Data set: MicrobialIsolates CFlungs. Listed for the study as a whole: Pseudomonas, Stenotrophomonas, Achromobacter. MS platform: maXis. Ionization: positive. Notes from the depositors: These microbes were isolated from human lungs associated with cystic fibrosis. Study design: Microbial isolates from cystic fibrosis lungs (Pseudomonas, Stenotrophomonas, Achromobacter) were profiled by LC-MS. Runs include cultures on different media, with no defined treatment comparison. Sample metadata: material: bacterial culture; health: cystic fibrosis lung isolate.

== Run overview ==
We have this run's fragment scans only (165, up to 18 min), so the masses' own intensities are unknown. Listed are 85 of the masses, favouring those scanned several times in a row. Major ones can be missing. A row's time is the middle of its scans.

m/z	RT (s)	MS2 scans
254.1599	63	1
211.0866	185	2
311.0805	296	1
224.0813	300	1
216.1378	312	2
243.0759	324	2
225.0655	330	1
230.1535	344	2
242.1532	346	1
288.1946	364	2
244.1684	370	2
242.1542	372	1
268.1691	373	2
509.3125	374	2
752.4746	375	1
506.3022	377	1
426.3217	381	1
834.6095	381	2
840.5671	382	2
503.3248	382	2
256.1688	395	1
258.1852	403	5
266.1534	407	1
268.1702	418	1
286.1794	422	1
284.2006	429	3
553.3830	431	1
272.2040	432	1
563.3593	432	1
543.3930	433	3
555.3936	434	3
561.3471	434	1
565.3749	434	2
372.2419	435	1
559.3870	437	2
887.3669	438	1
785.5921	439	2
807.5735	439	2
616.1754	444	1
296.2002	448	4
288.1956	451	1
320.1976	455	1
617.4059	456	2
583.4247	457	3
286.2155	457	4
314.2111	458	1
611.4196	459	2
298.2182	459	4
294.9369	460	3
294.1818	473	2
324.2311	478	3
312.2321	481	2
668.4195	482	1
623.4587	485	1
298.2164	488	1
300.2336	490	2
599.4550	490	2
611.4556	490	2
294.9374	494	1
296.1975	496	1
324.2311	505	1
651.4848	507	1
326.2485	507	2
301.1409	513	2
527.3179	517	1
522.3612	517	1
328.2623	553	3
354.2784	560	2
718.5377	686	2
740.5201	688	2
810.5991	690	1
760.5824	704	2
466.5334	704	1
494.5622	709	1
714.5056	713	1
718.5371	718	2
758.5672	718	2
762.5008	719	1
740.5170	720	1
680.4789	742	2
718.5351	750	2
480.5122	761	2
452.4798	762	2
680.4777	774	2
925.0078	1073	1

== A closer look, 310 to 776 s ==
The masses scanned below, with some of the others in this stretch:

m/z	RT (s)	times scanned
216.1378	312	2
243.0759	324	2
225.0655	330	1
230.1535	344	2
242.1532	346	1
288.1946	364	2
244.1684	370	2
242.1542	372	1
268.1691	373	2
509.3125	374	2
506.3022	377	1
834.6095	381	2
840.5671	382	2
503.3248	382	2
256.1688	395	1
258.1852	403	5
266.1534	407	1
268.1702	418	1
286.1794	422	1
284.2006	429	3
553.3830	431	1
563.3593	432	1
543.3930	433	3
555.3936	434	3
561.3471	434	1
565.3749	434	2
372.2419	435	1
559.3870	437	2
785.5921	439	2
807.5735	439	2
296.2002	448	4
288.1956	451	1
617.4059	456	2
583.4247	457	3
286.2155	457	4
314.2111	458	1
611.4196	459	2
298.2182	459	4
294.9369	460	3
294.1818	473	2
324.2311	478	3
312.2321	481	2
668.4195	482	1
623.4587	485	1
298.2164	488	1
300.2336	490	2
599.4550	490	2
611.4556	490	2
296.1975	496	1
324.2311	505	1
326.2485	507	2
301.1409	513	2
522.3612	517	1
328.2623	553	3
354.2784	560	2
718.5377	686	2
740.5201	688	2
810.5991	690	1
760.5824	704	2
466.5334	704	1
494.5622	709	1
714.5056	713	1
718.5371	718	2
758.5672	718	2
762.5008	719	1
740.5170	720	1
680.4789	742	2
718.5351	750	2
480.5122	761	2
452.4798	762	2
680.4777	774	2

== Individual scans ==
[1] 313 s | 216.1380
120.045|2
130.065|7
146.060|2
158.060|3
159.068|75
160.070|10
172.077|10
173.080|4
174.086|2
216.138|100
[M+H]+ of C14H17NO; best candidate, uncertain: Pseudane V, CCCCCc1cc(=O)c2ccccc2[nH]1. (p = 0.55).
Peaks:
  216.138: C14H18NO+ precursor
  172.077: C11H10NO+
  158.060: C10H8NO+
  130.065: C9H8N+
Candidates for C14H17NO [M+H]+, with the chance of each:
  Pseudane V, CCCCCc1cc(=O)c2ccccc2[nH]1: 0.55
  2-isopentylquinoline-4-one, CC(C)CCc1cc(=O)c2ccccc2[nH]1: 0.10
  other: 0.35

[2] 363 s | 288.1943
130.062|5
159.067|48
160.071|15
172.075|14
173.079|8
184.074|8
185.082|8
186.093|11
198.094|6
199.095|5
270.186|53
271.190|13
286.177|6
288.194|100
Tentative formulas, best first: C18H26NO2+, score 0.94. The first would be C18H25NO2 as [M+H]+. If C18H26NO2+: assigned ions: 270.186 C18H24NO+, 172.075 C11H10NO+. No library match.

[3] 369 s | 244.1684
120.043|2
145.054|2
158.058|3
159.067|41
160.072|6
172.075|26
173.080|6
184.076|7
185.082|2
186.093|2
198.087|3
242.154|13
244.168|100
Likely HHQ, CCCCCCCc1cc(=O)c2ccccc2[nH]1 (C16H21NO, [M+H]+). This scan alone may not settle the call. (p = 0.90).
Peaks:
  244.168: C16H22NO+ precursor
  172.075: C11H10NO+ from *CCc1cc(=O)c2ccccc2[nH]1
Candidates for C16H21NO [M+H]+, with the chance of each:
  HHQ, CCCCCCCc1cc(=O)c2ccccc2[nH]1: 0.90
  other: 0.10

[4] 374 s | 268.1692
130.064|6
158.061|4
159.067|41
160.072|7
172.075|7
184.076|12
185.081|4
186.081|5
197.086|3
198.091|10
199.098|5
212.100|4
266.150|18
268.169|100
Ion C18H22NO+, likely [M+H]+ of C18H21NO; structure open. (p = 0.90).
Peaks:
  268.169: C18H22NO+ precursor
  198.091: C13H12NO+
  184.076: C12H10NO+
  172.075: C11H10NO+
  158.061: C10H8NO+
  130.064: C9H8N+

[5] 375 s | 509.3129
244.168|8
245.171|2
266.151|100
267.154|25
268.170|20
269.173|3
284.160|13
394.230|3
Elutes with scan 3, and the two masses fit one molecule, C16H21NO, as [M+H]+ there and [2M+Na]+ here. So this ion is probably C32H42N2NaO2+.
Peaks:
  284.160: C16H23NNaO2+
  268.170: C18H22NO+
  266.151: C16H21NNaO+

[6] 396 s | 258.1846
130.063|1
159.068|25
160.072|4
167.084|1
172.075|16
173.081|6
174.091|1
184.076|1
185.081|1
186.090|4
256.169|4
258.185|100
[M+H]+ of C17H23NO; best candidate, uncertain: 2-n-octyl-4-hydroxyquinoline, CCCCCCCCc1cc(=O)c2ccccc2[nH]1. (p = 0.63).
Peaks:
  258.185: C17H24NO+ precursor
  186.090: C12H12NO+
  174.091: C11H12NO+
  172.075: C11H10NO+
Candidates for C17H23NO [M+H]+, with the chance of each:
  2-n-octyl-4-hydroxyquinoline, CCCCCCCCc1cc(=O)c2ccccc2[nH]1: 0.63
  2-(6-methylheptyl)-1H-quinolin-4-one, CC(C)CCCCCc1cc(=O)c2ccccc2[nH]1: 0.05
  2-(4-methylheptyl)-1H-quinolin-4-one, CCCC(C)CCCc1cc(=O)c2ccccc2[nH]1: 0.04
  other: 0.28

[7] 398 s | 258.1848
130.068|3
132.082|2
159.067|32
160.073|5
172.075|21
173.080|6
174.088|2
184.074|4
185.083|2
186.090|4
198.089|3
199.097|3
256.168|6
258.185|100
[M+H]+ of C17H23NO; best candidate, uncertain: 2-n-octyl-4-hydroxyquinoline, CCCCCCCCc1cc(=O)c2ccccc2[nH]1. (p = 0.62).
Peaks:
  258.185: C17H24NO+ precursor
  186.090: C12H12NO+
  172.075: C11H10NO+
  132.082: C9H10N+
Candidates for C17H23NO [M+H]+, with the chance of each:
  2-n-octyl-4-hydroxyquinoline, CCCCCCCCc1cc(=O)c2ccccc2[nH]1: 0.62
  2-(6-methylheptyl)-1H-quinolin-4-one, CC(C)CCCCCc1cc(=O)c2ccccc2[nH]1: 0.05
  2-(4-methylheptyl)-1H-quinolin-4-one, CCCC(C)CCCc1cc(=O)c2ccccc2[nH]1: 0.04
  other: 0.29

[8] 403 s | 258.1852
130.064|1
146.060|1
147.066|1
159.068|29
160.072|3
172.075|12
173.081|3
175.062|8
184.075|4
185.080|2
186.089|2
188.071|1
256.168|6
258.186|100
[M+H]+ of C17H23NO; best candidate, uncertain: 2-n-octyl-4-hydroxyquinoline, CCCCCCCCc1cc(=O)c2ccccc2[nH]1. (p = 0.64).
Peaks:
  258.186: C17H24NO+ precursor
  172.075: C11H10NO+
Candidates for C17H23NO [M+H]+, with the chance of each:
  2-n-octyl-4-hydroxyquinoline, CCCCCCCCc1cc(=O)c2ccccc2[nH]1: 0.64
  2-(6-methylheptyl)-1H-quinolin-4-one, CC(C)CCCCCc1cc(=O)c2ccccc2[nH]1: 0.05
  2-(4-methylheptyl)-1H-quinolin-4-one, CCCC(C)CCCc1cc(=O)c2ccccc2[nH]1: 0.04
  other: 0.27

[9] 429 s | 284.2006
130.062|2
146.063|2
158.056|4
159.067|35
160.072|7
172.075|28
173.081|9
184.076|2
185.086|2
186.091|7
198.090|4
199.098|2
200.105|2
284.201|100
Ion C19H26NO+, likely [M+H]+ of C19H25NO; structure open. (p = 0.89). Likely class: Quinolines and derivatives.
Peaks:
  284.201: C19H26NO+ precursor
  200.105: C13H14NO+
  198.090: C13H12NO+
  186.091: C12H12NO+
  184.076: C12H10NO+
  172.075: C11H10NO+
Candidates for C19H25NO [M+H]+, with the chance of each:
  CCCCCCCC=CCc1cc(=O)c2ccccc2[nH]1 (in silico): 0.10
  other: 0.90

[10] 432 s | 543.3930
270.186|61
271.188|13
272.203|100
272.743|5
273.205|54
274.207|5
Composition C36H51N2O2+; not identified further. This ion alone may not settle the call.

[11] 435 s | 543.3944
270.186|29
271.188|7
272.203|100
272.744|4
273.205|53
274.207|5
Composition C36H51N2O2+; not identified further. This ion alone may not settle the call.

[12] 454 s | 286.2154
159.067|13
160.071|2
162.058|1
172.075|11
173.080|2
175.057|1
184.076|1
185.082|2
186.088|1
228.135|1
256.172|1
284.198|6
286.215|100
Tentatively 2-Decyl-1H-quinolin-4-one, CCCCCCCCCCc1cc(=O)c2ccccc2[nH]1 or a related isomer (C19H27NO, [M+H]+). (p = 0.54). Likely class: Quinolines and derivatives.
Peaks:
  286.215: C19H28NO+ precursor
  172.075: C11H10NO+

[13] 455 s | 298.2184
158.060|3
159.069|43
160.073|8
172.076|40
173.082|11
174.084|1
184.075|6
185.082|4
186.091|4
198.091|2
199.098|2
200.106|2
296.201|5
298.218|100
Tentatively CCCCCCCCC=CCc1cc(=O)c2ccccc2[nH]1 or a related isomer (C20H27NO, [M+H]+). (p = 0.53). Likely class: Quinolines and derivatives.
Peaks:
  298.218: C20H28NO+ precursor
  200.106: C13H14NO+
  198.091: C13H12NO+
  186.091: C12H12NO+
  184.075: C12H10NO+
  172.076: C11H10NO+
  158.060: C10H8NO+

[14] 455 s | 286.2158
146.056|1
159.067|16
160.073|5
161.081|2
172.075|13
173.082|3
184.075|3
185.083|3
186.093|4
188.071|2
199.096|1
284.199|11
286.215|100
Tentatively 2-Decyl-1H-quinolin-4-one, CCCCCCCCCCc1cc(=O)c2ccccc2[nH]1 or a related isomer (C19H27NO, [M+H]+).

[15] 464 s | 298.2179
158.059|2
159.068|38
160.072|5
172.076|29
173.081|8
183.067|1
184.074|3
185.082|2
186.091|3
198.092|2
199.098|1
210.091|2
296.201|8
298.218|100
Tentatively CCCCCCCCC=CCc1cc(=O)c2ccccc2[nH]1 or a related isomer (C20H27NO, [M+H]+). (p = 0.52).
Peaks:
  298.218: C20H28NO+ precursor
  198.092: C13H12NO+
  186.091: C12H12NO+
  172.076: C11H10NO+
  158.059: C10H8NO+

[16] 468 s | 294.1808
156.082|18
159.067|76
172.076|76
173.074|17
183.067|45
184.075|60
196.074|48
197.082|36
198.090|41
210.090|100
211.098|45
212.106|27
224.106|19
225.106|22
Tentative formulas, best first: C15H24N3O3+, score 0.18. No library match.

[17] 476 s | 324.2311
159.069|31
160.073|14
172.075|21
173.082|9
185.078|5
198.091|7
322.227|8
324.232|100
Ion formula probably C22H30NO+. (p = 0.67).
Peaks:
  198.091: C13H12NO+
  172.075: C11H10NO+

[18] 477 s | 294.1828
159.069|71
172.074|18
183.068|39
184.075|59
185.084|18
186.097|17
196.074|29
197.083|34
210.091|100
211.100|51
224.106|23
Tentative formulas, best first: C20H24NO+, score 0.55. The first would be C20H23NO as [M+H]+. If C20H24NO+: assigned ions: 224.106 C15H14NO+, 210.091 C14H12NO+, 184.075 C12H10NO+. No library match.

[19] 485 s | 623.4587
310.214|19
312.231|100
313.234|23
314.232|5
Ion formula probably C42H59N2O2+. This ion alone may not settle the call. (p = 0.58).
Peaks:
  312.231: C21H30NO+
  310.214: C21H28NO+

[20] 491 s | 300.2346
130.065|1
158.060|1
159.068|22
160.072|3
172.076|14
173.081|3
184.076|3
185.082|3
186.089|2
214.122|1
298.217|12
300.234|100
Likely 2-Undecyl-4(1H)-quinolinone, CCCCCCCCCCCc1cc(=O)c2ccccc2[nH]1 or a close isomer (C20H29NO, [M+H]+). (p = 0.73).
Peaks:
  300.234: C20H30NO+ precursor
  172.076: C11H10NO+

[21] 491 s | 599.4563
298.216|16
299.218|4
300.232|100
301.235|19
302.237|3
Ion formula probably C40H59N2O2+. (p = 0.78).
Peaks:
  300.232: C20H30NO+
  298.216: C20H28NO+

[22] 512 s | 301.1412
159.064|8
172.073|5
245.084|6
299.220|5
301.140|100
Ion formula probably C16H22NaO4+. (p = 0.54).
Candidates for C16H22O4 [M+Na]+, with the chance of each:
  Dibutyl phthalate, CCCCOC(=O)c1ccccc1C(=O)OCCCC: 0.32
  other: 0.68

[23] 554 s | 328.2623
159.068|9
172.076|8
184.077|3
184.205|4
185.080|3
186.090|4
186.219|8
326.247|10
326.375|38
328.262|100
Composition C22H34NO+; not identified further. This scan alone may not settle the call.

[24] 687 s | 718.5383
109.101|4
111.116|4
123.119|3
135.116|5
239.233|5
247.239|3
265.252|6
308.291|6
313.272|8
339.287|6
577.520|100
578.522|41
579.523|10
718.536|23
PE 34:1, C39H76NO8P, [M+H]+; phosphatidylethanolamine by its class-specific fragments. Sum composition; the individual chains are not resolved.
Peaks:
  718.536: C39H77NO8P+ precursor
  577.520: C37H69O4+
  339.287: C21H39O3+
  313.272: C19H37O3+
  265.252: C18H33O+
  135.116: C10H15+

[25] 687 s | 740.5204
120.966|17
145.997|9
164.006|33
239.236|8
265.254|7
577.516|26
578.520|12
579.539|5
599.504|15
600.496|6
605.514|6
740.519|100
Elutes with scan 24, and together they fit one molecule, C39H76NO8P, as [M+H]+ there and [M+Na]+ here. The ion is then C39H76NNaO8P+.
Peaks:
  740.519: C39H76NNaO8P+ precursor
  579.539: C37H71O4+
  265.254: C18H33O+
  239.236: C16H31O+
  145.997: C2H6NNaO3P+

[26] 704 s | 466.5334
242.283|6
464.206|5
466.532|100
Ion formula probably C32H68N+. (p = 0.81). Likely class: Organonitrogen compounds.
Peaks:
  466.532: C32H68N+ precursor
  242.283: C16H36N+

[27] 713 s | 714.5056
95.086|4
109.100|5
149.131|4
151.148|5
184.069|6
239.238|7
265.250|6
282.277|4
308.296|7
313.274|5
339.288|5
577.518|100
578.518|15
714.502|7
Ion formula probably C39H73NO8P+. (p = 0.85).
Peaks:
  714.502: C39H73NO8P+ precursor
  577.518: C37H69O4+
  339.288: C21H39O3+
  313.274: C19H37O3+
  308.296: C20H38NO+
  282.277: C18H36NO+
  239.238: C16H31O+
  151.148: C11H19+
  149.131: C11H17+
  109.100: C8H13+
  95.086: C7H11+

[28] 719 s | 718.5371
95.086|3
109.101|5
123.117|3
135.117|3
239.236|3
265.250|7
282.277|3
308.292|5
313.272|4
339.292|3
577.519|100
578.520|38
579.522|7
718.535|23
PE 34:1, C39H76NO8P, [M+H]+; phosphatidylethanolamine by its class-specific fragments.
Peaks:
  718.535: C39H77NO8P+ precursor
  577.519: C37H69O4+
  313.272: C19H37O3+
  265.250: C18H33O+
  109.101: C8H13+

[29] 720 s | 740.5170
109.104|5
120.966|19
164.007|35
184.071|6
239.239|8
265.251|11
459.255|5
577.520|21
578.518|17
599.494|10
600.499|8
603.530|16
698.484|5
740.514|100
Appears at about the same time as scan 28, and together they fit one molecule, C39H76NO8P, as [M+H]+ there and [M+Na]+ here. So this ion is probably C39H76NNaO8P+.
Peaks:
  740.514: C39H76NNaO8P+ precursor
  603.530: C37H72NaO4+

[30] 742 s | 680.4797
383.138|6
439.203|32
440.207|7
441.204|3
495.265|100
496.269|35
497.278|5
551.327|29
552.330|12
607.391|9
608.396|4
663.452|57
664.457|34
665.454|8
Likely Tris(2,4-di-tert-butylphenyl)phosphate, CC(C)(C)c1ccc(OP(=O)(Oc2ccc(C(C)(C)C)cc2C(C)(C)C)Oc2ccc(C(C)(C)C)cc2C(C)(C)C)c(C(C)(C)C)c1 or a close isomer (C42H63O4P, [M+NH4]+). (p = 0.84). Likely class: Organic phosphoric acids and derivatives.
Peaks:
  663.452: C42H64O4P+
  607.391: C38H56O4P+
  551.327: C34H48O4P+
  497.278: C30H42O4P+
  495.265: C30H40O4P+
  439.203: C26H32O4P+
  383.138: C22H24O4P+
Candidates for C42H63O4P [M+NH4]+, with the chance of each:
  Tris(2,4-di-tert-butylphenyl)phosphate, CC(C)(C)c1ccc(OP(=O)(Oc2ccc(C(C)(C)C)cc2C(C)(C)C)Oc2ccc(C(C)(C)C)cc2C(C)(C)C)c(C(C)(C)C)c1: 0.39
  other: 0.61

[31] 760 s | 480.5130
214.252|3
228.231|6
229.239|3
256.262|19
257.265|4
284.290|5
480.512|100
Ion C32H66NO+, likely [M+H]+ of C32H65NO; structure open. (p = 0.97).
Peaks:
  480.512: C32H66NO+ precursor
  256.262: C16H34NO+
  228.231: C14H30NO+
  214.252: C14H32N+
Candidates for C32H65NO [M+H]+, with the chance of each:
  N-octadecyltetradecanamide, CCCCCCCCCCCCCCCCCCNC(=O)CCCCCCCCCCCCC: 0.28
  N-hexadecylhexadecanamide, CCCCCCCCCCCCCCCCNC(=O)CCCCCCCCCCCCCCC: 0.24
  N-tetradecyloctadecanamide, CCCCCCCCCCCCCCCCCC(=O)NCCCCCCCCCCCCCC: 0.07
  other: 0.41

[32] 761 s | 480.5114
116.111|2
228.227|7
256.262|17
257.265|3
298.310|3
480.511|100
Tentatively N-hexadecylhexadecanamide, CCCCCCCCCCCCCCCCNC(=O)CCCCCCCCCCCCCCC or a related isomer (C32H65NO, [M+H]+). (p = 0.66).
Peaks:
  480.511: C32H66NO+ precursor
  298.310: C19H40NO+
  256.262: C16H34NO+

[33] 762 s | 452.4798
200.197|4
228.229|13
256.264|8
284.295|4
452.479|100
Ion formula probably C30H62NO+. This scan alone may not settle the call.

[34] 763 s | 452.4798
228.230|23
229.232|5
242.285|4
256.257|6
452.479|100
Tentatively N-hexadecyltetradecanamide, CCCCCCCCCCCCCCCCNC(=O)CCCCCCCCCCCCC or a related isomer (C30H61NO, [M+H]+). (p = 0.66). Likely class: Fatty Acyls.
Peaks:
  452.479: C30H62NO+ precursor
  242.285: C16H36N+
  228.230: C14H30NO+

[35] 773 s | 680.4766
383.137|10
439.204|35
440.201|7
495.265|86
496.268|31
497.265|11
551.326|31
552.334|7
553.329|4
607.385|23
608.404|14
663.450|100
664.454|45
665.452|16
Likely Tris(2,4-di-tert-butylphenyl)phosphate, CC(C)(C)c1ccc(OP(=O)(Oc2ccc(C(C)(C)C)cc2C(C)(C)C)Oc2ccc(C(C)(C)C)cc2C(C)(C)C)c(C(C)(C)C)c1 or a close isomer (C42H63O4P, [M+NH4]+). (p = 0.85). Likely class: Organic phosphoric acids and derivatives.
Peaks:
  663.450: C42H64O4P+
  607.385: C38H56O4P+
  551.326: C34H48O4P+
  495.265: C30H40O4P+
  440.201: C25H31NO4P+
  439.204: C26H32O4P+
Candidates for C42H63O4P [M+NH4]+, with the chance of each:
  Tris(2,4-di-tert-butylphenyl)phosphate, CC(C)(C)c1ccc(OP(=O)(Oc2ccc(C(C)(C)C)cc2C(C)(C)C)Oc2ccc(C(C)(C)C)cc2C(C)(C)C)c(C(C)(C)C)c1: 0.40
  other: 0.60

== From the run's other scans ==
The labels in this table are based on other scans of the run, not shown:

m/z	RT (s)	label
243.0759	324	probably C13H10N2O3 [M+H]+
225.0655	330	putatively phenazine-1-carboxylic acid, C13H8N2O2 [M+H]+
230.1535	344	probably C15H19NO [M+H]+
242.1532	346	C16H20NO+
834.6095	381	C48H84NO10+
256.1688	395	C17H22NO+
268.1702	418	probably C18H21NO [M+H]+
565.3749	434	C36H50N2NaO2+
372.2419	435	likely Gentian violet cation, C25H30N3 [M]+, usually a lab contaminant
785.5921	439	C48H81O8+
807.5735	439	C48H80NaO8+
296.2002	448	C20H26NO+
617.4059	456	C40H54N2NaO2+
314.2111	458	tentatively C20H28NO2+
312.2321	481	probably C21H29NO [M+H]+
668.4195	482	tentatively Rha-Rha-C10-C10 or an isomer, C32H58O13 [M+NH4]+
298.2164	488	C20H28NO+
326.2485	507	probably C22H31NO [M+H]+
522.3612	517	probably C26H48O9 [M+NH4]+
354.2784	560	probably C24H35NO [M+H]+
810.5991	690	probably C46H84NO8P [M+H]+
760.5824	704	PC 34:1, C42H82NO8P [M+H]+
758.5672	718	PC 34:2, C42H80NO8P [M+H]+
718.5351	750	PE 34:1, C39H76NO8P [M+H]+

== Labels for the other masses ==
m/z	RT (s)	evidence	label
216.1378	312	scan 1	tentatively Pseudane V, C14H17NO [M+H]+
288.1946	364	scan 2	unlabelled
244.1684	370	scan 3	likely HHQ, C16H21NO [M+H]+
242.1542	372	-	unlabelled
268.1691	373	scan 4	probably C18H21NO [M+H]+
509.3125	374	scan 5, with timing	probably [2M+Na]+ of the molecule that gives 244.1684 (likely HHQ)
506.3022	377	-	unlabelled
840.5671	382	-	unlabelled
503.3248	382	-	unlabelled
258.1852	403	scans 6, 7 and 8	tentatively 2-n-octyl-4-hydroxyquinoline, C17H23NO [M+H]+
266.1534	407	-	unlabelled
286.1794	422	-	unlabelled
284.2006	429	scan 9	probably C19H25NO [M+H]+
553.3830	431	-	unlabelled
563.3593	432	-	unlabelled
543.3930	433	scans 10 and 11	probably C36H51N2O2+
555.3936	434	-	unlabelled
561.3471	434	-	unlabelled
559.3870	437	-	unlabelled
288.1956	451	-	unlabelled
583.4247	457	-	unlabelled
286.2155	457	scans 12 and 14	tentatively 2-Decyl-1H-quinolin-4-one or an isomer, C19H27NO [M+H]+
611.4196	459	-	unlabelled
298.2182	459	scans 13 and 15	tentatively CCCCCCCCC=CCc1cc(=O)c2ccccc2[nH]1 or an isomer, C20H27NO [M+H]+
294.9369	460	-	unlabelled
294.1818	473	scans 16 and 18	unlabelled
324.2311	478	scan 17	tentatively C22H30NO+
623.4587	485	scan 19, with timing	probably [2M+H]+ of the molecule that gives 312.2321 (C21H29NO)
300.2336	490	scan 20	likely 2-Undecyl-4(1H)-quinolinone or an isomer, C20H29NO [M+H]+
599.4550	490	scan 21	tentatively C40H59N2O2+
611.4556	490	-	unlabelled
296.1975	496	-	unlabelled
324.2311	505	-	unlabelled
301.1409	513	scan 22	tentatively C16H22NaO4+
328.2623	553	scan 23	probably C22H34NO+
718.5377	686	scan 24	PE 34:1, C39H76NO8P [M+H]+
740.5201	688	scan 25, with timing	probably [M+Na]+ of the molecule that gives 718.5377 (PE 34:1)
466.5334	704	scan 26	tentatively C32H68N+
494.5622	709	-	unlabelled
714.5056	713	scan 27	tentatively C39H73NO8P+
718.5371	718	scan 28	PE 34:1, C39H76NO8P [M+H]+
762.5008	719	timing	probably [M+2Na-H]+ of the molecule that gives 718.5371 (PE 34:1)
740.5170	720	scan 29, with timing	probably [M+Na]+ of the molecule that gives 718.5371 (PE 34:1)
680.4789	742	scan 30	likely Tris(2,4-di-tert-butylphenyl)phosphate or an isomer, C42H63O4P [M+NH4]+, usually a lab contaminant
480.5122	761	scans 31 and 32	tentatively N-hexadecylhexadecanamide or an isomer, C32H65NO [M+H]+, usually a lab contaminant
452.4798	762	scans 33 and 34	tentatively N-hexadecyltetradecanamide or an isomer, C30H61NO [M+H]+
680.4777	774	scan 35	likely Tris(2,4-di-tert-butylphenyl)phosphate or an isomer, C42H63O4P [M+NH4]+, usually a lab contaminant

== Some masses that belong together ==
- At 370 s, 2 masses probably come from one molecule, likely HHQ (C16H21NO): 244.1684 [M+H]+ and 509.3125 [2M+Na]+.
- At 481 s, 2 masses probably come from one molecule, C21H29NO: 312.2321 [M+H]+ and 623.4587 [2M+H]+.
- At 686 s, 2 masses probably come from one molecule, PE 34:1 (C39H76NO8P): 718.5377 [M+H]+ and 740.5201 [M+Na]+.
- At 718 s, 3 masses probably come from one molecule, PE 34:1 (C39H76NO8P): 718.5371 [M+H]+, 740.5170 [M+Na]+ and 762.5008 [M+2Na-H]+.